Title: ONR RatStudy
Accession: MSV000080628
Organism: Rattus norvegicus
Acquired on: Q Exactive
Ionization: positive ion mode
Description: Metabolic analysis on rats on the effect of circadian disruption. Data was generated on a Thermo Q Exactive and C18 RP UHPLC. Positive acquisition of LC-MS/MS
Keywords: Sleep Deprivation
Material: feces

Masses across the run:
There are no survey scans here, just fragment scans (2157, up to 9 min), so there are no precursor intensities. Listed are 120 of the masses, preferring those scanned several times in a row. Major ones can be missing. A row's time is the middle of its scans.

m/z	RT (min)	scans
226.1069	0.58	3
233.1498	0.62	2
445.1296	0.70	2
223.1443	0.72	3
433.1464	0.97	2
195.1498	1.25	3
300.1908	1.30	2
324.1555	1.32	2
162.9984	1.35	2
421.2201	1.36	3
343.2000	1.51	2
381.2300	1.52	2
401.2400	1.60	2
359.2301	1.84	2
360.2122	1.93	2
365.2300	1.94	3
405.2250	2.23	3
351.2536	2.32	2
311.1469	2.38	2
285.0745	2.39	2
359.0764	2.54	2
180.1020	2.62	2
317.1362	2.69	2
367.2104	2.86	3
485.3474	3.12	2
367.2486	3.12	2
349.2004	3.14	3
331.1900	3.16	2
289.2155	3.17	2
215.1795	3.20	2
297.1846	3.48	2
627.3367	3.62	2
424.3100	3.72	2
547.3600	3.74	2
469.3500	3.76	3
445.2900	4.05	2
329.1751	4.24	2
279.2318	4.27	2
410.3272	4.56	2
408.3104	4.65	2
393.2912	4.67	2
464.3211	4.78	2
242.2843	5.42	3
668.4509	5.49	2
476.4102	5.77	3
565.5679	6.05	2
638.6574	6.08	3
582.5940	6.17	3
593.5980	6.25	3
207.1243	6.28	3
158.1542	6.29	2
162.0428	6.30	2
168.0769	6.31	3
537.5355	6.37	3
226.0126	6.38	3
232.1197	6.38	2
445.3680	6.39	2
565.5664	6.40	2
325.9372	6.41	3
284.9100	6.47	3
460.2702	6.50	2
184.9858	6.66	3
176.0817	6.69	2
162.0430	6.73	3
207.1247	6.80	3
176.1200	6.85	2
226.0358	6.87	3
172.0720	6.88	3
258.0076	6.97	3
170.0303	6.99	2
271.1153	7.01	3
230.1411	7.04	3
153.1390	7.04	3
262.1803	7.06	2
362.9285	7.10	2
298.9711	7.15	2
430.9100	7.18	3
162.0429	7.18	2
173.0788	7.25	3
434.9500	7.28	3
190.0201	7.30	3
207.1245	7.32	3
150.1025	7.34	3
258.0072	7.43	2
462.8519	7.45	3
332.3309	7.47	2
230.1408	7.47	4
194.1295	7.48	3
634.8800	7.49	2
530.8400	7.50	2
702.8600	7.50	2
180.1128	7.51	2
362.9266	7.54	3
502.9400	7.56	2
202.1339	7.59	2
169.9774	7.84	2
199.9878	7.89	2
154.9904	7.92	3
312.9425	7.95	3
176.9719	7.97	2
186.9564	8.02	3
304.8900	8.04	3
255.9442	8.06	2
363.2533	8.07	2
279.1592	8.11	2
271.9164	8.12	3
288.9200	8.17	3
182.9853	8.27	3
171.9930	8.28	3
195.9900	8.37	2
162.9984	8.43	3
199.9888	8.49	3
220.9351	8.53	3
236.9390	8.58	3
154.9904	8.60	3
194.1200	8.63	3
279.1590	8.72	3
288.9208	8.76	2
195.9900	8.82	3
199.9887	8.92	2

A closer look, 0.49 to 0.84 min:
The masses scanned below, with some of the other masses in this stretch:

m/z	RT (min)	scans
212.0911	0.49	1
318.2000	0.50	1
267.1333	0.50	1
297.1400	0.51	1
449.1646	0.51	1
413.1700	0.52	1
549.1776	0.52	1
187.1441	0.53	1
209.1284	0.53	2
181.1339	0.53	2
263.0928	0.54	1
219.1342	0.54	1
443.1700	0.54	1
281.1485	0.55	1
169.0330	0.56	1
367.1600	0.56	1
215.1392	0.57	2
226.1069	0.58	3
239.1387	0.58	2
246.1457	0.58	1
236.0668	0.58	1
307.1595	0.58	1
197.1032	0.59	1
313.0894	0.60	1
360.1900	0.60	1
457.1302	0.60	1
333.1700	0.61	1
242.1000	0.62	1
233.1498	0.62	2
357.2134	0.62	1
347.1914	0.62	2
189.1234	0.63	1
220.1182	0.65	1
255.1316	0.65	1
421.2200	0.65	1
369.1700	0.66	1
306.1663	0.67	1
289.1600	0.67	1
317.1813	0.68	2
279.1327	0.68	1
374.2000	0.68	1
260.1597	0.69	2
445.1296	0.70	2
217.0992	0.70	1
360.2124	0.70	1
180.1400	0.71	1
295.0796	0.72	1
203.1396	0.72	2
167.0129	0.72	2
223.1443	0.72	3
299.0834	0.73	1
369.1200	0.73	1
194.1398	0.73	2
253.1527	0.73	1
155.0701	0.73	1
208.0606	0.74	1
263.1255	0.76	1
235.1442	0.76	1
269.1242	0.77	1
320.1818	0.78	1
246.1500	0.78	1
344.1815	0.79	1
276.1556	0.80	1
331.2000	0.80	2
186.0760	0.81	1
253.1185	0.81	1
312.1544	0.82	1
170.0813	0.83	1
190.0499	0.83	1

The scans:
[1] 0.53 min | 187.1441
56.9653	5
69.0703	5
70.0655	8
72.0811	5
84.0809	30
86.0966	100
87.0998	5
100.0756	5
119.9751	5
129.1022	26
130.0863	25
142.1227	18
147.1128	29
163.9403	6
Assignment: Composition C9H19N2O2+; not identified further. Possibly formed in the source. Confidence 0.94.
Annotated peaks: 69.0703 C5H9+ (loss of C4H10N2O2); 70.0655 C4H8N+ (loss of C5H11NO2); 72.0811 C4H10N+ (loss of C5H9NO2); 84.0809 C5H10N+ (loss of C4H9NO2); 86.0966 C5H12N+ (loss of C4H7NO2); 100.0756 C5H10NO+ (loss of C4H9NO); 129.1022 C6H13N2O+ (loss of C3H6O); 130.0863 C6H12NO2+ (loss of C3H7N); 142.1227 C8H16NO+ (loss of CH3NO); 147.1128 C6H15N2O2+ (loss of C3H4)

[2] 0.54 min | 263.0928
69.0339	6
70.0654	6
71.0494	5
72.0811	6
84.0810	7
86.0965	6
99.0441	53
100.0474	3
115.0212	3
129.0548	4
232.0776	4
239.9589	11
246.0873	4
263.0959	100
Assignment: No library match. No formula scored well. Low-mass fragments fit 84.0810 C5H10N+, 72.0811 C4H10N+, 70.0654 C4H8N+, 69.0339 C4H5O+.

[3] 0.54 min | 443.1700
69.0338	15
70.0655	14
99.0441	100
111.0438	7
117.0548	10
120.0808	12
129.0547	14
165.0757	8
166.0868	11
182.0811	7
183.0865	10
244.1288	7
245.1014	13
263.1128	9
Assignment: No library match. No formula scored well. Low-mass fragments fit 120.0808 C8H10N+, 117.0548 C5H9O3+, 70.0655 C4H8N+, 69.0338 C4H5O+.

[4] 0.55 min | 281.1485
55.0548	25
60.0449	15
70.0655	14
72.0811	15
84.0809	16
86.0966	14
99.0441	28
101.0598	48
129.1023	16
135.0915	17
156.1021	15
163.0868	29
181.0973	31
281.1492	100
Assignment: Likely formula C14H20N2O4 ([M+H]+, ion C14H21N2O4+). Confidence 0.73.
Annotated peaks: 55.0548 C4H7+; 60.0449 C2H6NO+; 70.0655 C4H8N+; 72.0811 C4H10N+; 84.0809 C5H10N+ (loss of C9H11NO4); 86.0966 C5H12N+ (loss of C9H9NO4); 99.0441 C5H7O2+ (loss of C9H14N2O2); 101.0598 C5H9O2+ (loss of C9H12N2O2); 129.1023 C6H13N2O+ (loss of C8H8O3); 135.0915 C8H11N2+ (loss of C6H10O4); 156.1021 C8H14NO2+ (loss of C6H7NO2); 163.0868 C9H11N2O+ (loss of C5H10O3); 181.0973 C9H13N2O2+ (loss of C5H8O2); 281.1492 precursor

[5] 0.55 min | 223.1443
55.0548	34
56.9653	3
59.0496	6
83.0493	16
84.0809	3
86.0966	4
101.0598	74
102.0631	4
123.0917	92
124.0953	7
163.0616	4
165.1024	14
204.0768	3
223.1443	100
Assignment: Best ion formula, uncertain: C12H19N2O2+. Confidence 0.84.
Annotated peaks: 55.0548 C4H7+ (loss of C8H12N2O2); 59.0496 C3H7O+ (loss of C9H12N2O); 83.0493 C5H7O+ (loss of C7H12N2O); 101.0598 C5H9O2+ (loss of C7H10N2); 123.0917 C7H11N2+ (loss of C5H8O2); 165.1024 C9H13N2O+ (loss of C3H6O); 223.1443 precursor

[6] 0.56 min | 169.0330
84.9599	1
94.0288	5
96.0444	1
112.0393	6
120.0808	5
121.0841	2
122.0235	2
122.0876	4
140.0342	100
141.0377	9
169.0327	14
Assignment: [M+H]+ of C7H5NO4; a weak lead is 2,6-Pyridinedicarboxylic acid, O=C(O)c1cccc(C(=O)O)n1 or something close to it. What was isolated is the M+1 isotope of that ion. Confidence 0.60.

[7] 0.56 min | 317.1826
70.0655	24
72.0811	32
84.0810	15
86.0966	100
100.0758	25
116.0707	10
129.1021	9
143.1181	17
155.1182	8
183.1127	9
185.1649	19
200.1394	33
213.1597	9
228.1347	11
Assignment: Likely formula C13H24N4O5 ([M+H]+, ion C13H25N4O5+). Confidence 0.91.
Annotated peaks: 70.0655 C4H8N+; 72.0811 C4H10N+; 84.0810 C5H10N+; 86.0966 C5H12N+; 100.0758 C5H10NO+; 116.0707 C5H10NO2+; 129.1021 C6H13N2O+ (loss of C7H12N2O4); 143.1181 C7H15N2O+ (loss of C6H10N2O4); 155.1182 C8H15N2O+ (loss of C5H10N2O4); 183.1127 C9H15N2O2+ (loss of C4H10N2O3); 185.1649 C10H21N2O+ (loss of C3H4N2O4); 200.1394 C9H18N3O2+ (loss of C4H7NO3); 213.1597 C11H21N2O2+ (loss of C2H4N2O3); 228.1347 C10H18N3O3+ (loss of C3H7NO2)

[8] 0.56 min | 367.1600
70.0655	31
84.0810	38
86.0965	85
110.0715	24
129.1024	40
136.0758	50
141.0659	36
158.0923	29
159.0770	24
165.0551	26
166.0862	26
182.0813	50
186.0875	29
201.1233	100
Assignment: Likely formula C16H22N4O6 ([M+H]+, ion C16H23N4O6+). Confidence 0.88.
Annotated peaks: 70.0655 C4H8N+; 84.0810 C5H10N+; 86.0965 C5H12N+; 110.0715 C5H8N3+; 129.1024 C6H13N2O+; 136.0758 C8H10NO+; 141.0659 C6H9N2O2+; 158.0923 C6H12N3O2+; 159.0770 C6H11N2O3+; 165.0551 C9H9O3+; 166.0862 C9H12NO2+; 182.0813 C9H12NO3+ (loss of C7H11N3O3); 186.0875 C7H12N3O3+ (loss of C9H11NO3); 201.1233 C9H17N2O3+ (loss of C7H6N2O3)

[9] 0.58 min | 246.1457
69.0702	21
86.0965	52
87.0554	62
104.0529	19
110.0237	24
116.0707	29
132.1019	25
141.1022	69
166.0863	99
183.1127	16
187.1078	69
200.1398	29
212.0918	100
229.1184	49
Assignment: Likely formula C10H19N3O4 ([M+H]+, ion C10H20N3O4+). Confidence 1.00. Likely class: Carboxylic acids and derivatives.
Structure candidates for C10H19N3O4 [M+H]+, most likely first: 0.11 Asparaginyl-Isoleucine, CCC(C)C(NC(=O)C(N)CC(N)=O)C(=O)O; 0.05 Asn-Leu, CC(C)CC(NC(=O)C(N)CC(N)=O)C(=O)O; 0.84 not listed
Annotated peaks: 69.0702 C5H9+ (loss of C5H11N3O4); 86.0965 C5H12N+ (loss of C5H8N2O4); 87.0554 C3H7N2O+ (loss of C7H13NO3); 110.0237 C5H4NO2+; 116.0707 C5H10NO2+ (loss of C5H10N2O2); 132.1019 C6H14NO2+ (loss of C4H6N2O2); 141.1022 C7H13N2O+ (loss of C3H7NO3); 166.0863 C9H12NO2+; 183.1127 C9H15N2O2+ (loss of CH5NO2); 187.1078 C8H15N2O3+ (loss of C2H5NO); 200.1398 C9H18N3O2+ (loss of CH2O2); 229.1184 C10H17N2O4+ (loss of NH3)

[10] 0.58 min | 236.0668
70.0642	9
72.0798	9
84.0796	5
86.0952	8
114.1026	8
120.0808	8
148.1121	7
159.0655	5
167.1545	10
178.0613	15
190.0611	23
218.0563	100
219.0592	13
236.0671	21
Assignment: Likely formula C10H9N3O4 ([M+H]+, ion C10H10N3O4+). A better scan would help confirm this. Confidence 0.88.
Annotated peaks: 120.0808 C8H10N+ (loss of C2N2O4); 178.0613 C8H8N3O2+ (loss of C2H2O2); 190.0611 C9H8N3O2+ (loss of CH2O2); 218.0563 C10H8N3O3+ (loss of H2O); 236.0671 precursor

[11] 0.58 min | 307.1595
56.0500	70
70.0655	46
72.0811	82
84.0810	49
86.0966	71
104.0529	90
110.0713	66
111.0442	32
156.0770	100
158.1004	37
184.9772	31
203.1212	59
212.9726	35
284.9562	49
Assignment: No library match. No formula scored well. Low-mass fragments fit 86.0966 C5H12N+, 84.0810 C5H10N+, 72.0811 C4H10N+, 70.0655 C4H8N+, 56.0500 C3H6N+. Commonly read as 86.0966 (leucine or isoleucine immonium), 84.0810 (lysine or pipecolate immonium), 70.0655 (proline immonium), though other structures fit.

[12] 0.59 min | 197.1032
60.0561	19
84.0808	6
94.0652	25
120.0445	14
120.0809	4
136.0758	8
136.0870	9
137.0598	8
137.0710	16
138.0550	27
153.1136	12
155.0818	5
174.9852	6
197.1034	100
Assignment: Best ion formula, uncertain: C8H13N4O2+. Confidence 0.75.
Annotated peaks: 84.0808 C5H10N+ (loss of C3H3N3O2); 94.0652 C6H8N+ (loss of C2H5N3O2); 120.0445 C7H6NO+ (loss of CH7N3O); 136.0870 C7H10N3+ (loss of CH3NO2); 137.0710 C7H9N2O+ (loss of CH4N2O); 138.0550 C7H8NO2+ (loss of CH5N3); 153.1136 C7H13N4+ (loss of CO2); 155.0818 C7H11N2O2+ (loss of CH2N2); 197.1034 precursor

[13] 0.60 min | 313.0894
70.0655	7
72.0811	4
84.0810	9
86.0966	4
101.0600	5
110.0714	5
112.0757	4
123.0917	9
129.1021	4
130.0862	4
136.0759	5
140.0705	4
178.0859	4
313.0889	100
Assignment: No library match. Formula candidates: C10H13N6O6+, score 0.34. Low-mass fragments fit 123.0917 C7H11N2+, 86.0966 C5H12N+, 84.0810 C5H10N+, 72.0811 C4H10N+, 70.0655 C4H8N+. Commonly read as 86.0966 (leucine or isoleucine immonium), 84.0810 (lysine or pipecolate immonium), 70.0655 (proline immonium), though other structures fit.

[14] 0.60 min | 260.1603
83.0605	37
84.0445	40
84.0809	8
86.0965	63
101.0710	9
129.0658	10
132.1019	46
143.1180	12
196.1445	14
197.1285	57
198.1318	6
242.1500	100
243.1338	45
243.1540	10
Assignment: Likely formula C11H21N3O4 ([M+H]+, ion C11H22N3O4+). Confidence 0.99.
Structure candidates for C11H21N3O4 [M+H]+, most likely first: 0.10 Gln-Ile, CCC(C)C(NC(=O)C(N)CCC(N)=O)C(=O)O; 0.06 Gln-Leu, CC(C)CC(NC(=O)C(N)CCC(N)=O)C(=O)O; 0.84 not listed
Annotated peaks: 83.0605 C4H7N2+ (loss of C7H15NO4); 84.0445 C4H6NO+ (loss of C7H16N2O3); 84.0809 C5H10N+ (loss of C6H12N2O4); 86.0965 C5H12N+ (loss of C6H10N2O4); 101.0710 C4H9N2O+ (loss of C7H13NO3); 129.0658 C5H9N2O2+ (loss of C6H13NO2); 132.1019 C6H14NO2+ (loss of C5H8N2O2); 143.1180 C7H15N2O+ (loss of C4H7NO3); 196.1445 C10H18N3O+ (loss of CH2O2 + H2O); 197.1285 C10H17N2O2+ (loss of CH5NO2); 242.1500 C11H20N3O3+ (loss of H2O); 243.1338 C11H19N2O4+ (loss of NH3)

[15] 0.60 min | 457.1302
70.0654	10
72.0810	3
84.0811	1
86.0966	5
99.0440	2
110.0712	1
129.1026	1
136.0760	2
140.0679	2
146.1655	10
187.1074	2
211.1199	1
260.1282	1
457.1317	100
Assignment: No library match. No formula scored well. Low-mass fragments fit 146.1655 C7H20N3+, 129.1026 C6H13N2O+, 86.0966 C5H12N+, 84.0811 C5H10N+, 72.0810 C4H10N+, 70.0654 C4H8N+. Commonly read as 86.0966 (leucine or isoleucine immonium), 70.0654 (proline immonium), though other structures fit.

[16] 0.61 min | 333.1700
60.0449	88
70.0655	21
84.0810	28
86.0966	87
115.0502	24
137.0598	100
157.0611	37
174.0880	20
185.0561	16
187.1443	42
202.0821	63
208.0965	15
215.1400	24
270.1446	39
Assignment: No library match. No formula scored well. Low-mass fragments fit 115.0502 C4H7N2O2+, 86.0966 C5H12N+, 84.0810 C5H10N+, 70.0655 C4H8N+, 60.0449 C2H6NO+. Commonly read as 86.0966 (leucine or isoleucine immonium), 84.0810 (lysine or pipecolate immonium), 70.0655 (proline immonium), though other structures fit.

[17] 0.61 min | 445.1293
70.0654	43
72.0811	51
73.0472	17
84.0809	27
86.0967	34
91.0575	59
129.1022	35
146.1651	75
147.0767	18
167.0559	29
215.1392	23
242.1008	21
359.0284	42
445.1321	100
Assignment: Likely metal adduct ion. A better scan would help confirm this. Confidence 0.94.

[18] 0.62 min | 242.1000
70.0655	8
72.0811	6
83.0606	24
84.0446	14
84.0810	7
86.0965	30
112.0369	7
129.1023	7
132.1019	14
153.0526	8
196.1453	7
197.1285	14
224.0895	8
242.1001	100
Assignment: [M+Na]+ of C9H17NO5, probably pantothenic acid, CC(C)(CO)C(O)C(=O)NCCC(=O)O. Confidence 0.73.
Structure candidates for C9H17NO5 [M+Na]+, most likely first: 0.73 pantothenic acid, CC(C)(CO)C(O)C(=O)NCCC(=O)O; 0.27 not listed
Annotated peaks: 70.0655 C4H8N+ (loss of C5H9NaO5); 72.0811 C4H10N+ (loss of C5H7NaO5); 84.0446 C4H6NO+ (loss of C5H11NaO4); 84.0810 C5H10N+ (loss of C4H7NaO5); 86.0965 C5H12N+ (loss of C4H5NaO5); 112.0369 C3H7NNaO2+ (loss of C6H10O3); 132.1019 C6H14NO2+ (loss of C3H3NaO3); 153.0526 C6H10NaO3+ (loss of C3H7NO2); 224.0895 C9H15NNaO4+ (loss of H2O); 242.1001 precursor

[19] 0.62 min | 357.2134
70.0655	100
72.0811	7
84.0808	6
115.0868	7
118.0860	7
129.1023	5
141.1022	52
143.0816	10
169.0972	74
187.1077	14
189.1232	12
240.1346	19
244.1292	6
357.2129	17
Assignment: Likely formula C16H28N4O5 ([M+H]+, ion C16H29N4O5+). Confidence 0.99. Likely class: Polypeptides.
Structure candidates for C16H28N4O5 [M+H]+, most likely first: 0.22 CC(NC(=O)C(C)NC(=O)C1CCCN1)C(=O)NC(C(=O)O)C(C)C (in silico); 0.78 not listed
Annotated peaks: 70.0655 C4H8N+; 72.0811 C4H10N+; 84.0808 C5H10N+; 115.0868 C5H11N2O+; 118.0860 C5H12NO2+; 129.1023 C6H13N2O+; 141.1022 C7H13N2O+; 143.0816 C6H11N2O2+; 169.0972 C8H13N2O2+ (loss of C8H16N2O3); 187.1077 C8H15N2O3+ (loss of C8H14N2O2); 189.1232 C8H17N2O3+ (loss of C8H12N2O2); 240.1346 C11H18N3O3+ (loss of C5H11NO2); 244.1292 C10H18N3O4+ (loss of C6H11NO); 357.2129 precursor

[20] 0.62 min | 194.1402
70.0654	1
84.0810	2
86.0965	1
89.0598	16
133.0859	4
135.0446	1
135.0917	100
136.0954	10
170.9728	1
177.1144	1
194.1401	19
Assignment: Likely formula C9H15N5 ([M+H]+, ion C9H16N5+). Confidence 0.90.
Annotated peaks: 135.0917 C8H11N2+ (loss of CH5N3); 194.1401 precursor

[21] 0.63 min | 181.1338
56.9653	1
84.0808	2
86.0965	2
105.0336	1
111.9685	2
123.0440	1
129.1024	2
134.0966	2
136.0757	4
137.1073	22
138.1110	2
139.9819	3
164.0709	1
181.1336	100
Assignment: Best ion formula, uncertain: C10H17N2O+. A better scan would help confirm this. Confidence 0.75.
Annotated peaks: 84.0808 C5H10N+ (loss of C5H7NO); 86.0965 C5H12N+ (loss of C5H5NO); 129.1024 C6H13N2O+ (loss of C4H4); 134.0966 C9H12N+ (loss of CH5NO); 136.0757 C8H10NO+ (loss of C2H7N); 137.1073 C8H13N2+ (loss of C2H4O); 181.1336 precursor

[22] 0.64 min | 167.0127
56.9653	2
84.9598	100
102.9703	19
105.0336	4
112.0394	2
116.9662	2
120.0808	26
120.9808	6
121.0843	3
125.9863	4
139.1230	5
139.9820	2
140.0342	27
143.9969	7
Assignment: Reads as calcium adduct ion (CaC5H7N2O2+). Confidence 0.86.

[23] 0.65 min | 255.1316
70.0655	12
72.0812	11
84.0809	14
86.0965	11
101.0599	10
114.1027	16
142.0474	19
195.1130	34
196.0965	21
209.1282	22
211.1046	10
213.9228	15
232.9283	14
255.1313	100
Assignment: Likely formula C10H20N2O4 ([M+Na]+, ion C10H20N2NaO4+). Confidence 0.72. Likely class: Carboxylic acids and derivatives. A better scan would help confirm this.
Annotated peaks: 70.0655 C4H8N+ (loss of C6H12NNaO4); 72.0812 C4H10N+ (loss of C6H10NNaO4); 84.0809 C5H10N+ (loss of C5H10NNaO4); 86.0965 C5H12N+ (loss of C5H8NNaO4); 101.0599 C5H9O2+ (loss of C5H11N2NaO2); 142.0474 C4H9NNaO3+ (loss of C6H11NO); 195.1130 C10H15N2O2+; 196.0965 C10H14NO3+; 211.1046 C8H16N2NaO3+ (loss of C2H4O); 255.1313 precursor

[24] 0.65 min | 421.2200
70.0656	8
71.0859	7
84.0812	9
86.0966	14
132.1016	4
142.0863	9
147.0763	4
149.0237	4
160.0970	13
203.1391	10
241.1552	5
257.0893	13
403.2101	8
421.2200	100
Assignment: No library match. Formula candidates: C19H29N6O5+, score 0.42. Mass differences fit H2O to 403.2101, C6H12O6 to 241.1552. Low-mass fragments fit 147.0763 C5H11N2O3+, 86.0966 C5H12N+, 84.0812 C5H10N+, 71.0859 C5H11+, 70.0656 C4H8N+. Commonly read as 86.0966 (leucine or isoleucine immonium), 84.0812 (lysine or pipecolate immonium), 70.0656 (proline immonium), though other structures fit.

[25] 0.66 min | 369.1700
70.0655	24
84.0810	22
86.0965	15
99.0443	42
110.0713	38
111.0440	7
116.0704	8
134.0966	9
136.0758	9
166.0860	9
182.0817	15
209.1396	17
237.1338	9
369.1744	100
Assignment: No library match. No formula scored well. Low-mass fragments fit 134.0966 C9H12N+, 116.0704 C5H10NO2+, 86.0965 C5H12N+, 84.0810 C5H10N+, 70.0655 C4H8N+. Commonly read as 86.0965 (leucine or isoleucine immonium), 84.0810 (lysine or pipecolate immonium), 70.0655 (proline immonium), though other structures fit.

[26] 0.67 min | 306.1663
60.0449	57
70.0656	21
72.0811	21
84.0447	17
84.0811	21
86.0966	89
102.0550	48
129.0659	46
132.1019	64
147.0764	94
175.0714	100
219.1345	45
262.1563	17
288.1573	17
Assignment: Likely formula C12H23N3O6 ([M+H]+, ion C12H24N3O6+). Confidence 0.97. Likely class: Polypeptides.
Structure candidates for C12H23N3O6 [M+H]+, most likely first: 0.49 Ser-Ser-Leu, CC(C)CC(NC(=O)C(CO)NC(=O)C(N)CO)C(=O)O; 0.10 Ser-Ser-Ile, CCC(C)C(NC(=O)C(CO)NC(=O)C(N)CO)C(=O)O; 0.41 not listed
Annotated peaks: 60.0449 C2H6NO+; 70.0656 C4H8N+; 72.0811 C4H10N+; 84.0447 C4H6NO+; 84.0811 C5H10N+; 86.0966 C5H12N+; 102.0550 C4H8NO2+; 129.0659 C5H9N2O2+ (loss of C7H15NO4); 132.1019 C6H14NO2+ (loss of C6H10N2O4); 147.0764 C5H11N2O3+ (loss of C7H13NO3); 175.0714 C6H11N2O4+ (loss of C6H13NO2); 219.1345 C9H19N2O4+ (loss of C3H5NO2); 288.1573 C12H22N3O5+ (loss of H2O)

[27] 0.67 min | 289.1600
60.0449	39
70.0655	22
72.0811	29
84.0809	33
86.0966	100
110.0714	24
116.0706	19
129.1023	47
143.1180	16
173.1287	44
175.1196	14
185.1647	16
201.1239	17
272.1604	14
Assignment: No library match. No formula scored well. Low-mass fragments fit 116.0706 C5H10NO2+, 86.0966 C5H12N+, 84.0809 C5H10N+, 72.0811 C4H10N+, 70.0655 C4H8N+, 60.0449 C2H6NO+. Commonly read as 86.0966 (leucine or isoleucine immonium), 84.0809 (lysine or pipecolate immonium), 70.0655 (proline immonium), though other structures fit.

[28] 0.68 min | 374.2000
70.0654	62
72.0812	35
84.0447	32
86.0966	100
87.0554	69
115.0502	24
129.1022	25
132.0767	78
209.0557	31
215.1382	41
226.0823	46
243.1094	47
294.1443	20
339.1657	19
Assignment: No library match. No formula scored well. Low-mass fragments fit 115.0502 C4H7N2O2+, 87.0554 C3H7N2O+, 86.0966 C5H12N+, 84.0447 C4H6NO+, 72.0812 C4H10N+, 70.0654 C4H8N+. Commonly read as 86.0966 (leucine or isoleucine immonium), 84.0447 (glutamate or glutamine fragment), 70.0654 (proline immonium), though other structures fit.

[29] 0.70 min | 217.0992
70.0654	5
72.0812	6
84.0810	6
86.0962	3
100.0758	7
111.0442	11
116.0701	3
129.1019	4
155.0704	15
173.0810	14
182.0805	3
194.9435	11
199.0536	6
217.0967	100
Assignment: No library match. No formula scored well. Low-mass fragments fit 116.0701 C5H10NO2+, 86.0962 C5H12N+, 84.0810 C5H10N+, 72.0812 C4H10N+, 70.0654 C4H8N+. Commonly read as 86.0962 (leucine or isoleucine immonium), 84.0810 (lysine or pipecolate immonium), 70.0654 (proline immonium), though other structures fit.

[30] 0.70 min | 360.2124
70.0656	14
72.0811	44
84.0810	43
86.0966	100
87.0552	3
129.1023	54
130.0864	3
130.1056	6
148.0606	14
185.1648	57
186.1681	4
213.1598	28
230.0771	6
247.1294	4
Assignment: Likely formula C16H29N3O6 ([M+H]+, ion C16H30N3O6+). Confidence 0.99.
Structure candidates for C16H29N3O6 [M+H]+, most likely first: 0.06 Val-Ile-Glu, CCC(C)C(NC(=O)C(N)C(C)C)C(=O)NC(CCC(=O)O)C(=O)O; 0.04 Leu-Val-Glu, CC(C)CC(N)C(=O)NC(C(=O)NC(CCC(=O)O)C(=O)O)C(C)C; 0.04 Ile-Val-Glu, CCC(C)C(N)C(=O)NC(C(=O)NC(CCC(=O)O)C(=O)O)C(C)C; 0.86 not listed
Annotated peaks: 70.0656 C4H8N+; 72.0811 C4H10N+; 84.0810 C5H10N+; 86.0966 C5H12N+; 129.1023 C6H13N2O+; 148.0606 C5H10NO4+; 185.1648 C10H21N2O+ (loss of C6H9NO5); 213.1598 C11H21N2O2+ (loss of C5H9NO4); 230.0771 C8H12N3O5+ (loss of C8H18O)

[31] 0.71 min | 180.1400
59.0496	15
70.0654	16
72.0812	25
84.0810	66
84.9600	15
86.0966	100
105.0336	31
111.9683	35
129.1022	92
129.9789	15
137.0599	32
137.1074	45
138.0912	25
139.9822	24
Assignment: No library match. No formula scored well. Low-mass fragments fit 86.0966 C5H12N+, 84.0810 C5H10N+, 72.0812 C4H10N+, 70.0654 C4H8N+, 59.0496 C3H7O+. Commonly read as 86.0966 (leucine or isoleucine immonium), 84.0810 (lysine or pipecolate immonium), 70.0654 (proline immonium), though other structures fit.

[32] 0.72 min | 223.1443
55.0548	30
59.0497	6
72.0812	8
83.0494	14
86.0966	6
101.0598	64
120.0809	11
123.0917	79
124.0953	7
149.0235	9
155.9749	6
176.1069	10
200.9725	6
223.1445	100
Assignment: Composition C12H19N2O2+; not identified further. Confidence 0.97.
Annotated peaks: 55.0548 C4H7+ (loss of C8H12N2O2); 59.0497 C3H7O+ (loss of C9H12N2O); 72.0812 C4H10N+ (loss of C8H9NO2); 83.0494 C5H7O+ (loss of C7H12N2O); 86.0966 C5H12N+ (loss of C7H7NO2); 101.0598 C5H9O2+ (loss of C7H10N2); 120.0809 C8H10N+ (loss of C4H9NO2); 123.0917 C7H11N2+ (loss of C5H8O2); 176.1069 C11H14NO+ (loss of CH5NO); 223.1445 precursor

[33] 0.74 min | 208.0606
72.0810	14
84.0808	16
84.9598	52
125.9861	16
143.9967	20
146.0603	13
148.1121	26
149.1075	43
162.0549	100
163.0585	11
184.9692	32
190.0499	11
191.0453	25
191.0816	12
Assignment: Likely formula C10H9NO4 ([M+H]+, ion C10H10NO4+). Much of the strong signal is not assigned to this ion.

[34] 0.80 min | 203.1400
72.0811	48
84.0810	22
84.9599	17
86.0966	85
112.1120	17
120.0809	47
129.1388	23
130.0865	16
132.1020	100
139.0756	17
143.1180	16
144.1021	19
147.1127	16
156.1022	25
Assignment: Likely formula C9H18N2O3 ([M+H]+, ion C9H19N2O3+). Confidence 0.93.
Structure candidates for C9H18N2O3 [M+H]+, most likely first: 0.06 Ala-Ile, CCC(C)C(NC(=O)C(C)N)C(=O)O; 0.04 2-(3-aminopropanoylamino)-3-methylpentanoic acid, CCC(C)C(NC(=O)CCN)C(=O)O; 0.90 not listed
Annotated peaks: 72.0811 C4H10N+ (loss of C5H9NO3); 84.0810 C5H10N+ (loss of C4H9NO3); 86.0966 C5H12N+ (loss of C4H7NO3); 112.1120 C7H14N+ (loss of C2H5NO3); 120.0809 C8H10N+; 129.1388 C7H17N2+ (loss of C2H2O3); 130.0865 C6H12NO2+ (loss of C3H7NO); 132.1020 C6H14NO2+ (loss of C3H5NO); 139.0756 C8H11O2+; 143.1180 C7H15N2O+ (loss of C2H4O2); 144.1021 C7H14NO2+ (loss of C2H5NO); 147.1127 C6H15N2O2+ (loss of C3H4O); 156.1022 C8H14NO2+ (loss of CH5NO)

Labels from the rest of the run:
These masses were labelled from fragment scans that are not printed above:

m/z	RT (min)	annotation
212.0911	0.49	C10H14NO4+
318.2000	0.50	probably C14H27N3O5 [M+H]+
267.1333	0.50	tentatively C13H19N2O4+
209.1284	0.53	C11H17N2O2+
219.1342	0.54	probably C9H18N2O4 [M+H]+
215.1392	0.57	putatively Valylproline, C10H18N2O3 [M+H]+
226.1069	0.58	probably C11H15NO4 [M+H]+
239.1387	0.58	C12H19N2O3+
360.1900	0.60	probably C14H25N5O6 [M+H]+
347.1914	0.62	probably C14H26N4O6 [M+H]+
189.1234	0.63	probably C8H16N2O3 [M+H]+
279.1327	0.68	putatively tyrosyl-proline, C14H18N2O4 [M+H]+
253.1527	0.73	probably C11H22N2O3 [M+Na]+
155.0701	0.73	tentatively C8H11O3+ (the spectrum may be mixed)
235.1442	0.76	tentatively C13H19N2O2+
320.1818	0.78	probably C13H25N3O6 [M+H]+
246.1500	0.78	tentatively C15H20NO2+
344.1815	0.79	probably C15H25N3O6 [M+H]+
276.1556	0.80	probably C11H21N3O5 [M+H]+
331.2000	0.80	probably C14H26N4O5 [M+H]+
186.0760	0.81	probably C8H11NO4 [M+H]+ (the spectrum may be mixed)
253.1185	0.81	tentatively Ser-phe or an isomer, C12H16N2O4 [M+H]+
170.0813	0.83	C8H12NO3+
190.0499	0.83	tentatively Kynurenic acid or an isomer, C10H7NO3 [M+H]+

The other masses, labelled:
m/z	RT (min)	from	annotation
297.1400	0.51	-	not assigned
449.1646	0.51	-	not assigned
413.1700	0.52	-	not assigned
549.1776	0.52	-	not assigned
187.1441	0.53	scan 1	probably C9H19N2O2+
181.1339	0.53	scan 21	tentatively C10H17N2O+
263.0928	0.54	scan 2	not assigned
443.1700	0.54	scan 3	not assigned
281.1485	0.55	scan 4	probably C14H20N2O4 [M+H]+
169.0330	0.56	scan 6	perhaps an isotope peak of C7H6NO4+
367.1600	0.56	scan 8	probably C16H22N4O6 [M+H]+
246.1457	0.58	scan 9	probably C10H19N3O4 [M+H]+
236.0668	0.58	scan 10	probably C10H9N3O4 [M+H]+
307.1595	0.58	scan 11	not assigned
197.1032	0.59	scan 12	tentatively C8H13N4O2+
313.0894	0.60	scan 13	not assigned
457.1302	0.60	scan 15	not assigned
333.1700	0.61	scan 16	not assigned
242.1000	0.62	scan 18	likely pantothenic acid, C9H17NO5 [M+Na]+
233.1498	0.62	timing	probably [M+H]+ of the molecule that gives 255.1316 (C10H20N2O4)
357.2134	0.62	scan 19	probably C16H28N4O5 [M+H]+
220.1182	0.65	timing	probably [M+H]+ of the molecule that gives 242.1000 (likely pantothenic acid)
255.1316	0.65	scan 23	probably C10H20N2O4 [M+Na]+
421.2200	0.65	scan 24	not assigned
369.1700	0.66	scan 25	not assigned
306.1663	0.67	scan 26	probably C12H23N3O6 [M+H]+
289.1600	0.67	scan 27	not assigned
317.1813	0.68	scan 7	probably C13H24N4O5 [M+H]+
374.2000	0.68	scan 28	not assigned
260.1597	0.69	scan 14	probably C11H21N3O4 [M+H]+
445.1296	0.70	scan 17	probably a metal adduct ion
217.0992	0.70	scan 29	not assigned
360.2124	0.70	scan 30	probably C16H29N3O6 [M+H]+
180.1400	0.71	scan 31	not assigned
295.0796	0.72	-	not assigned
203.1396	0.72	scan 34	probably C9H18N2O3 [M+H]+
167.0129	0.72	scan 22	probably a calcium adduct ion
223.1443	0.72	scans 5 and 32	tentatively C12H19N2O2+
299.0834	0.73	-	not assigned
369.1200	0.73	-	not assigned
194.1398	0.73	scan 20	probably C9H15N5 [M+H]+
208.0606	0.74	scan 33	probably C10H9NO4 [M+H]+ (the spectrum may be mixed)
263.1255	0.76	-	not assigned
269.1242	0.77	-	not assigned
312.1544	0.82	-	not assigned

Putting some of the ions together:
- At 0.62 min, 2 masses probably come from one molecule, likely pantothenic acid (C9H17NO5): 242.1000 [M+Na]+ and 220.1182 [M+H]+.
- At 0.65 min, 2 masses probably come from one molecule, C10H20N2O4: 255.1316 [M+Na]+ and 233.1498 [M+H]+.